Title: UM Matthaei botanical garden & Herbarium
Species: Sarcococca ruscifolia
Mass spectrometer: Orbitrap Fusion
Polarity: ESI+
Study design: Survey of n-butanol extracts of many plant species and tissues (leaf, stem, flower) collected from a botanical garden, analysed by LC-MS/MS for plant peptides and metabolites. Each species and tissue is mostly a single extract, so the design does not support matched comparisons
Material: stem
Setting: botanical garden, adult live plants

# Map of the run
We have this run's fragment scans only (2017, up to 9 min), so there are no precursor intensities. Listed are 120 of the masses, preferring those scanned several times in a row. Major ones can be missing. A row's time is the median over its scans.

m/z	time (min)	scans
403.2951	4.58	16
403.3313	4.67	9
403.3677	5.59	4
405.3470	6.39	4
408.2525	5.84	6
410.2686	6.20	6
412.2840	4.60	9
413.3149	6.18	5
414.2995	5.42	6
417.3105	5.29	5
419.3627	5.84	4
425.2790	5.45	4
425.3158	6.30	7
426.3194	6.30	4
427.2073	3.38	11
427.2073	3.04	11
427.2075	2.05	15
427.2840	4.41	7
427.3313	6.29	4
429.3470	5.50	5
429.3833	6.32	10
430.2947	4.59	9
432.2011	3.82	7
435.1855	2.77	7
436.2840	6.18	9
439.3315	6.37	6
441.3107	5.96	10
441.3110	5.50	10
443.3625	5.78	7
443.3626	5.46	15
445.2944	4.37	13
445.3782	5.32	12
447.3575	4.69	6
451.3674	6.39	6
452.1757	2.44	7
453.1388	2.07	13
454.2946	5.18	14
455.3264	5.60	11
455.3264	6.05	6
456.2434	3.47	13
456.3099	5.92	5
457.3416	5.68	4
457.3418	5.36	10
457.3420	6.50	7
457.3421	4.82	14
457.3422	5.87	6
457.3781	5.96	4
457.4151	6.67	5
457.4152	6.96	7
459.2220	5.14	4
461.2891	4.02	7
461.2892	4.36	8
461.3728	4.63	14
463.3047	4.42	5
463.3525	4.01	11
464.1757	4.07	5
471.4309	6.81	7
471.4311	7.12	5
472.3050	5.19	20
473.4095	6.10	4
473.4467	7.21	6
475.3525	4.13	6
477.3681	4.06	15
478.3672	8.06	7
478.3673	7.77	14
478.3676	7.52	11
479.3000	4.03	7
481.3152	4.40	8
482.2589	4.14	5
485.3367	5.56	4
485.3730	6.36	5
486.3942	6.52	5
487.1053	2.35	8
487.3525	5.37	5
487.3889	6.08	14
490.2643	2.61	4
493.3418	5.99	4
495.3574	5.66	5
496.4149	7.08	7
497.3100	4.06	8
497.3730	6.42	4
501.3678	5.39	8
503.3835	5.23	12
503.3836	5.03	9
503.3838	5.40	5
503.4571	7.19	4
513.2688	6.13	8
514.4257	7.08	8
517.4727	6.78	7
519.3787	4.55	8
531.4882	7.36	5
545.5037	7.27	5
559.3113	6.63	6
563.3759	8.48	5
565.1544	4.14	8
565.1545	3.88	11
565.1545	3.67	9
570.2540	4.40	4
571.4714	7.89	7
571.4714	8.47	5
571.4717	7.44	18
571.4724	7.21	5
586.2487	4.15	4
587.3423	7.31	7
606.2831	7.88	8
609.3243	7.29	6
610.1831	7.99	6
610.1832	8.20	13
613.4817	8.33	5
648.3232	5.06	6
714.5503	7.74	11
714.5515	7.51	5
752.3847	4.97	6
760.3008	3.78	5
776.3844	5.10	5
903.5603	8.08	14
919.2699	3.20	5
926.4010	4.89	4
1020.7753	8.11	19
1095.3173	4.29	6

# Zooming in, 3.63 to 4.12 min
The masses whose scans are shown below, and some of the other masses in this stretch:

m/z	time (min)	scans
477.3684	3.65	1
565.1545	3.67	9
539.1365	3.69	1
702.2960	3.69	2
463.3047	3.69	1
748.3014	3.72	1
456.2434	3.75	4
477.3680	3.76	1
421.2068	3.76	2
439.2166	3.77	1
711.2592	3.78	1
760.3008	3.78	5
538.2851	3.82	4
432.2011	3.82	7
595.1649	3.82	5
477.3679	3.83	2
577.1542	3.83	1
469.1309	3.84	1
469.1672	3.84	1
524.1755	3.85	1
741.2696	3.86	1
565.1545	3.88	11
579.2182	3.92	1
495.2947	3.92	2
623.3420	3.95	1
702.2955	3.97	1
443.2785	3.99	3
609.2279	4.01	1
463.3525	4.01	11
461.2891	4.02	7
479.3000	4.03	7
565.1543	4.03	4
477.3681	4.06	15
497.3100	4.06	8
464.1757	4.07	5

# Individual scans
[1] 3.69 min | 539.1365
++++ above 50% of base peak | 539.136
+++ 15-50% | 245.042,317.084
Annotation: C22H28NaO14+; most likely C22H28O14 as [M+Na]+. No structure assigned.
Peak formulas, by exact mass: 245.042 C11H10NaO5+ | 317.084 C11H18NaO9+ | 539.136 precursor

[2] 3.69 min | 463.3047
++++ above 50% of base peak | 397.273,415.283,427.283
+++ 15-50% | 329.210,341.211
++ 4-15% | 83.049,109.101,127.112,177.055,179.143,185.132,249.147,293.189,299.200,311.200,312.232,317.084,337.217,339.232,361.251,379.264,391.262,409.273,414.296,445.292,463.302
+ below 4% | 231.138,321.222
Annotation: Composition C27H43O6+; not identified further.
Peak formulas, by exact mass: 83.049 C5H7O+ | 109.101 C8H13+ | 127.112 C8H15O+ | 177.055 C10H9O3+ | 179.143 C12H19O+ | 185.132 C14H17+ | 299.200 C20H27O2+ | 329.210 C21H29O3+ | 361.251 C26H33O+ | 379.264 C26H35O2+ | 391.262 C27H35O2+ | 397.273 C26H37O3+ | 409.273 C27H37O3+ | 415.283 C26H39O4+ | 427.283 C27H39O4+ | 463.302 precursor

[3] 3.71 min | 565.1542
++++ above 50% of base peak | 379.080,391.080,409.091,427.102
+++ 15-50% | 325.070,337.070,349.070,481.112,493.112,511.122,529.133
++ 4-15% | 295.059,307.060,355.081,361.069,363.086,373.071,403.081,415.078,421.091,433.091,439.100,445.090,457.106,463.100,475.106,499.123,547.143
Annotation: [M+H]+ of Isoschaftoside (C26H28O14); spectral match. O=c1cc(-c2ccc(O)cc2)oc2c(C3OC(CO)C(O)C(O)C3O)c(O)c(C3OCC(O)C(O)C3O)c(O)c12 Ambiguous: Schaftoside (O=c1cc(-c2ccc(O)cc2)oc2c(C3OCC(O)C(O)C3O)c(O)c(C3OC(CO)C(O)C(O)C3O)c(O)c12) fits too.
Peak formulas, by exact mass: 295.059 C17H11O5+ | 307.060 C18H11O5+ | 325.070 C18H13O6+ | 337.070 C19H13O6+ | 355.081 C19H15O7+ | 403.081 C23H15O7+ | 421.091 C23H17O8+ | 427.102 C22H19O9+ | 433.091 C24H17O8+ | 481.112 C25H21O10+ | 493.112 C26H21O10+ | 499.123 C25H23O11+ | 511.122 C26H23O11+ | 529.133 C26H25O12+

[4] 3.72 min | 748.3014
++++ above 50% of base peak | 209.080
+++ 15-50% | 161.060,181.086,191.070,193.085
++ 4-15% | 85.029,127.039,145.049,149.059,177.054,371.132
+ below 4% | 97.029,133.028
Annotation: C33H50NO18+; most likely C33H46O18 as [M+NH4]+. No structure assigned.
Peak formulas, by exact mass: 85.029 C4H5O2+ | 127.039 C6H7O3+ | 145.049 C6H9O4+ | 149.059 C9H9O2+ | 161.060 C10H9O2+ | 177.054 C10H9O3+ | 181.086 C10H13O3+ | 191.070 C11H11O3+ | 193.085 C11H13O3+ | 209.080 C11H13O4+

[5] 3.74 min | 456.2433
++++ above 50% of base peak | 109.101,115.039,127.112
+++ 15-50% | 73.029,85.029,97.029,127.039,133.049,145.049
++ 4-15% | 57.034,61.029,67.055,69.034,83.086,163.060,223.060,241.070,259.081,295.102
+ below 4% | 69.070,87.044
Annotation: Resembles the [M+NH4]+ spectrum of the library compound (CC(O)C=CC1C(C)CC(OC2OC(COC3OCC(O)(CO)C3O)C(O)C(O)C2O)CC1(C)C, m/z 524.3065); the precursor differs by -C5H8. That gives C19H34O11 ([M+NH4]+). The formula is firmer than the structure.
Peak formulas, by exact mass: 57.034 C3H5O+ | 67.055 C5H7+ | 69.034 C4H5O+ | 69.070 C5H9+ | 83.086 C6H11+ | 85.029 C4H5O2+ | 87.044 C4H7O2+ | 97.029 C5H5O2+ | 109.101 C8H13+ | 115.039 C5H7O3+ | 127.039 C6H7O3+ | 127.112 C8H15O+ | 133.049 C5H9O4+ | 145.049 C6H9O4+ | 163.060 C6H11O5+ | 241.070 C11H13O6+ | 295.102 C11H19O9+

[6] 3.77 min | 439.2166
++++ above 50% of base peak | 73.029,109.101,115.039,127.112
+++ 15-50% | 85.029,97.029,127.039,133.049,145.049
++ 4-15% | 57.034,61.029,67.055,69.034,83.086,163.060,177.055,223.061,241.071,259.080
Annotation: Elutes with scan 5, and the two masses fit one molecule, C19H34O11, as [M+NH4]+ there and [M+H]+ here. So this ion is probably C19H35O11+.
Peak formulas, by exact mass: 57.034 C3H5O+ | 61.029 C2H5O2+ | 67.055 C5H7+ | 69.034 C4H5O+ | 73.029 C3H5O2+ | 83.086 C6H11+ | 85.029 C4H5O2+ | 97.029 C5H5O2+ | 109.101 C8H13+ | 115.039 C5H7O3+ | 127.039 C6H7O3+ | 127.112 C8H15O+ | 133.049 C5H9O4+ | 145.049 C6H9O4+ | 163.060 C6H11O5+ | 177.055 C10H9O3+ | 223.061 C11H11O5+ | 241.071 C11H13O6+

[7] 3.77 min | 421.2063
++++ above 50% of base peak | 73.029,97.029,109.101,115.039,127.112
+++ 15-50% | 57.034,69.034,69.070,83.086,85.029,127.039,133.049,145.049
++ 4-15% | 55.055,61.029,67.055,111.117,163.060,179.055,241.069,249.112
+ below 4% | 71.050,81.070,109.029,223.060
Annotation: Comes out with scan 5, and the two masses fit one molecule, C19H34O11, as [M+NH4]+ there and [M+H-H2O]+ here. The ion is then C19H33O10+.
Peak formulas, by exact mass: 55.055 C4H7+ | 57.034 C3H5O+ | 61.029 C2H5O2+ | 67.055 C5H7+ | 69.034 C4H5O+ | 69.070 C5H9+ | 73.029 C3H5O2+ | 83.086 C6H11+ | 85.029 C4H5O2+ | 97.029 C5H5O2+ | 109.101 C8H13+ | 111.117 C8H15+ | 115.039 C5H7O3+ | 127.039 C6H7O3+ | 127.112 C8H15O+ | 133.049 C5H9O4+ | 145.049 C6H9O4+ | 163.060 C6H11O5+ | 179.055 C6H11O6+

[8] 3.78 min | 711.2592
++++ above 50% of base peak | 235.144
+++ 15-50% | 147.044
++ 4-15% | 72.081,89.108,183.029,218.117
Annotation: Best ion formula, uncertain: C32H43N2O16+. Another ion of the same compound would help confirm this.
Peak formulas, by exact mass: 72.081 C4H10N+ | 89.108 C4H13N2+ | 147.044 C9H7O2+ | 183.029 C8H7O5+ | 218.117 C13H16NO2+ | 235.144 C13H19N2O2+

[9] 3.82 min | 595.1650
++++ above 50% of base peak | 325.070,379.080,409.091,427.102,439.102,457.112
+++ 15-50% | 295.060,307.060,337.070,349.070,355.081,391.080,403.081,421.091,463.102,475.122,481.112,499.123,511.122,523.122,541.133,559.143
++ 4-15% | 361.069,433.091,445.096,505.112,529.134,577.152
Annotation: Vicenin 2, C27H30O15, [M+H]+, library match (level 2). SMILES O=c1cc(-c2ccc(O)cc2)oc2c(C3OC(CO)C(O)C(O)C3O)c(O)c(C3OC(CO)C(O)C(O)C3O)c(O)c12.
Peak formulas, by exact mass: 295.060 C17H11O5+ | 307.060 C18H11O5+ | 325.070 C18H13O6+ | 337.070 C19H13O6+ | 355.081 C19H15O7+ | 427.102 C22H19O9+ | 433.091 C24H17O8+ | 445.096 C18H21O13+ | 457.112 C23H21O10+ | 463.102 C25H19O9+ | 481.112 C25H21O10+ | 499.123 C25H23O11+ | 505.112 C27H21O10+ | 511.122 C26H23O11+ | 523.122 C27H23O11+ | 541.133 C27H25O12+ | 559.143 C27H27O13+

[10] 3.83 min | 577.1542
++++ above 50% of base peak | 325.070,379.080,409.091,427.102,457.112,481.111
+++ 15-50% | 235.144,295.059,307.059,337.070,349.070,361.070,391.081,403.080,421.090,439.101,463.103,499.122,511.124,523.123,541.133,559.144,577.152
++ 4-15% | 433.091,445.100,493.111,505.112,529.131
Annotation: Composition C27H29O14+; not identified further.
Peak formulas, by exact mass: 295.059 C17H11O5+ | 325.070 C18H13O6+ | 337.070 C19H13O6+ | 349.070 C20H13O6+ | 379.080 C21H15O7+ | 409.091 C22H17O8+ | 427.102 C22H19O9+ | 433.091 C24H17O8+ | 439.101 C23H19O9+ | 457.112 C23H21O10+ | 463.103 C25H19O9+ | 493.111 C26H21O10+ | 499.122 C25H23O11+ | 505.112 C27H21O10+ | 511.124 C26H23O11+ | 523.123 C27H23O11+ | 541.133 C27H25O12+ | 559.144 C27H27O13+ | 577.152 precursor
Candidates for C27H30O15 [M+H-H2O]+, with the chance of each: Vicenin 2, O=c1cc(-c2ccc(O)cc2)oc2c(C3OC(CO)C(O)C(O)C3O)c(O)c(C3OC(CO)C(O)C(O)C3O)c(O)c12, p=0.20 | O=c1c(-c2ccc(O)cc2)coc2c(C3OC(CO)C(O)C(O)C3O)c(O)c(C3OC(CO)C(O)C(O)C3O)c(O)c12, p=0.06 | none of these, p=0.74

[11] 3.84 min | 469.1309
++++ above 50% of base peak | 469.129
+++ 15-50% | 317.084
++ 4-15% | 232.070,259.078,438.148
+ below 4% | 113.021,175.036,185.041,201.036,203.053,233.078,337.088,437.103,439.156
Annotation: C19H26NaO12+; most likely C19H26O12 as [M+Na]+. No structure assigned.
Peak formulas, by exact mass: 175.036 C8H8NaO3+ | 185.041 C6H10NaO5+ | 201.036 C6H10NaO6+ | 232.070 C11H13NaO4+• | 259.078 C9H16NaO7+ | 317.084 C11H18NaO9+ | 469.129 precursor

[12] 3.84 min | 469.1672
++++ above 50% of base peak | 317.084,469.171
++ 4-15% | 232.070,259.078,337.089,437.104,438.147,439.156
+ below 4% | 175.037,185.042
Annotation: C20H30NaO11+; most likely C20H30O11 as [M+Na]+. No structure assigned.
Peak formulas, by exact mass: 259.078 C9H16NaO7+ | 317.084 C11H18NaO9+ | 337.089 C14H18NaO8+ | 439.156 C19H28NaO10+ | 469.171 precursor

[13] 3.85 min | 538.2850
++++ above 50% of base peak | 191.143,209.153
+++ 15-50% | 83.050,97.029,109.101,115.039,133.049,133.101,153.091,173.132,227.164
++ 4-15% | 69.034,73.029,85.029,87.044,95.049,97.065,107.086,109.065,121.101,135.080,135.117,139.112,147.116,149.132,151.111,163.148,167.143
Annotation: C24H44NO12+; most likely C24H40O12 as [M+NH4]+. No structure assigned.
Peak formulas, by exact mass: 69.034 C4H5O+ | 73.029 C3H5O2+ | 83.050 C5H7O+ | 85.029 C4H5O2+ | 87.044 C4H7O2+ | 95.049 C6H7O+ | 97.029 C5H5O2+ | 97.065 C6H9O+ | 107.086 C8H11+ | 109.065 C7H9O+ | 109.101 C8H13+ | 115.039 C5H7O3+ | 121.101 C9H13+ | 133.049 C5H9O4+ | 133.101 C10H13+ | 135.080 C9H11O+ | 135.117 C10H15+ | 139.112 C9H15O+ | 147.116 C11H15+ | 149.132 C11H17+ | 151.111 C10H15O+ | 153.091 C9H13O2+ | 163.148 C12H19+ | 167.143 C11H19O+ | 173.132 C13H17+ | 191.143 C13H19O+ | 209.153 C13H21O2+ | 227.164 C13H23O3+

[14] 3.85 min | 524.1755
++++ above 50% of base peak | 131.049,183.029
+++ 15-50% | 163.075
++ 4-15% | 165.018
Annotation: Best ion formula, uncertain: C24H30NO12+.
Peak formulas, by exact mass: 131.049 C9H7O+ | 163.075 C10H11O2+ | 165.018 C8H5O4+ | 183.029 C8H7O5+

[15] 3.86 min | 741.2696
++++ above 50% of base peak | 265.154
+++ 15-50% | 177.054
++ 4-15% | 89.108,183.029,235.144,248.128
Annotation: Tentative formulas, best first: C33H45N2O17+, score 0.63. Assuming C33H45N2O17+: peaks explained: 265.154 C14H21N2O3+, 248.128 C14H18NO3+, 235.144 C13H19N2O2+, 183.029 C8H7O5+, 177.054 C10H9O3+, 89.108 C4H13N2+. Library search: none.

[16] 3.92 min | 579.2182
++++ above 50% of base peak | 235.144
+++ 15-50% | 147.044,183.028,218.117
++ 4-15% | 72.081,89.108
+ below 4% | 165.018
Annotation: By mass alone: 89.108 C4H13N2+. Tentative formulas, best first: C27H35N2O12+, score 0.16. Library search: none.

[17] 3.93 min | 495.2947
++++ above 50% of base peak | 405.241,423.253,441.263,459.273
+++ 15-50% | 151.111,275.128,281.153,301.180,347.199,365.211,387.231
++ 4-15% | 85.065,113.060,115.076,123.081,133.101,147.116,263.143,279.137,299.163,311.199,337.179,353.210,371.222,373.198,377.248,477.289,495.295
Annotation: Composition C27H43O8+; not identified further.
Peak formulas, by exact mass: 85.065 C5H9O+ | 113.060 C6H9O2+ | 115.076 C6H11O2+ | 123.081 C8H11O+ | 133.101 C10H13+ | 147.116 C11H15+ | 151.111 C10H15O+ | 263.143 C19H19O+ | 275.128 C16H19O4+ | 301.180 C19H25O3+ | 365.211 C24H29O3+ | 377.248 C26H33O2+ | 405.241 C27H33O3+ | 423.253 C27H35O4+ | 441.263 C27H37O5+ | 459.273 C27H39O6+ | 495.295 precursor

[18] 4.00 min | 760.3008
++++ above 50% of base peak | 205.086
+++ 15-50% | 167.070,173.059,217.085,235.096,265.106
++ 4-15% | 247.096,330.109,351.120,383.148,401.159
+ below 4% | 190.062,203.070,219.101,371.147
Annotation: [M+NH4]+ of Eleutheroside E (C34H46O18); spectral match. COc1cc(C2OCC3C(c4cc(OC)c(OC5OC(CO)C(O)C(O)C5O)c(OC)c4)OCC23)cc(OC)c1OC1OC(CO)C(O)C(O)C1O A positional isomer or stereoisomer could give the same spectrum. (Lignan glycosides).
Peak formulas, by exact mass: 167.070 C9H11O3+ | 173.059 C11H9O2+ | 203.070 C12H11O3+ | 205.086 C12H13O3+ | 217.085 C13H13O3+ | 219.101 C13H15O3+ | 235.096 C13H15O4+ | 247.096 C14H15O4+ | 265.106 C14H17O5+ | 383.148 C22H23O6+ | 401.159 C22H25O7+

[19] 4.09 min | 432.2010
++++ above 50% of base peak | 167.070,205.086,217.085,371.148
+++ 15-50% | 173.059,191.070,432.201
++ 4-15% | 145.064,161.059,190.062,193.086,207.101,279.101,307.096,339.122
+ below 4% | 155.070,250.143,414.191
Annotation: Best ion formula, uncertain: C23H30NO7+.
Peak formulas, by exact mass: 145.064 C10H9O+ | 161.059 C10H9O2+ | 167.070 C9H11O3+ | 173.059 C11H9O2+ | 190.062 C11H10O3+• | 191.070 C11H11O3+ | 193.086 C11H13O3+ | 205.086 C12H13O3+ | 207.101 C12H15O3+ | 217.085 C13H13O3+ | 339.122 C20H19O5+ | 371.148 C21H23O6+ | 432.201 precursor

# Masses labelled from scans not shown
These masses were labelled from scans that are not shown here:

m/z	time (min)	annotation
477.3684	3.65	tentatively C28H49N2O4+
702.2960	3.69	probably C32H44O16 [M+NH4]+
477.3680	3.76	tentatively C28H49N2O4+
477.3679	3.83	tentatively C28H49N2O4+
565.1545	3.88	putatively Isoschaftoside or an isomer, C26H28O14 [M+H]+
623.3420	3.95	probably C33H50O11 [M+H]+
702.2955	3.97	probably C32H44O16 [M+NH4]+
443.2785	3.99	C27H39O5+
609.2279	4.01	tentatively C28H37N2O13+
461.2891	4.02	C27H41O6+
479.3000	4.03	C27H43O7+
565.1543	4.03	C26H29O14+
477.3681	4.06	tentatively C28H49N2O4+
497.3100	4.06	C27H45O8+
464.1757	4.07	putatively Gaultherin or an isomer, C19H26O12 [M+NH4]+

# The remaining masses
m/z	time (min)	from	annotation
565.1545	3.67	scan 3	putatively Isoschaftoside or an isomer, C26H28O14 [M+H]+
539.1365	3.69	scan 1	probably C22H28O14 [M+Na]+
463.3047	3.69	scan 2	C27H43O6+
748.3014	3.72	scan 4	probably C33H46O18 [M+NH4]+
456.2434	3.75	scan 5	probably C19H34O11 [M+NH4]+
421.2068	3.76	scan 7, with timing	probably [M+H-H2O]+ of the molecule that gives 456.2434 (C19H34O11)
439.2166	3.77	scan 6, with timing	probably [M+H]+ of the molecule that gives 456.2434 (C19H34O11)
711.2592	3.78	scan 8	tentatively C32H43N2O16+
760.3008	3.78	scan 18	putatively Eleutheroside E or an isomer, C34H46O18 [M+NH4]+
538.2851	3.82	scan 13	probably C24H40O12 [M+NH4]+
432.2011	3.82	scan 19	tentatively C23H30NO7+
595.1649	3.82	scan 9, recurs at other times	putatively Vicenin 2, C27H30O15 [M+H]+ (perhaps background, or a peak's tail)
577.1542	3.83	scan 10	C27H29O14+
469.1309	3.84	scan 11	probably C19H26O12 [M+Na]+
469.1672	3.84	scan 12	probably C20H30O11 [M+Na]+
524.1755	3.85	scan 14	tentatively C24H30NO12+
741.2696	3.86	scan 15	unknown
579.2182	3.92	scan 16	unknown
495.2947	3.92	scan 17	C27H43O8+
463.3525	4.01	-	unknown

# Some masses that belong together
- At 3.75 min, 3 masses probably come from one molecule, C19H34O11: 456.2434 [M+NH4]+, 439.2166 [M+H]+ and 421.2068 [M+H-H2O]+.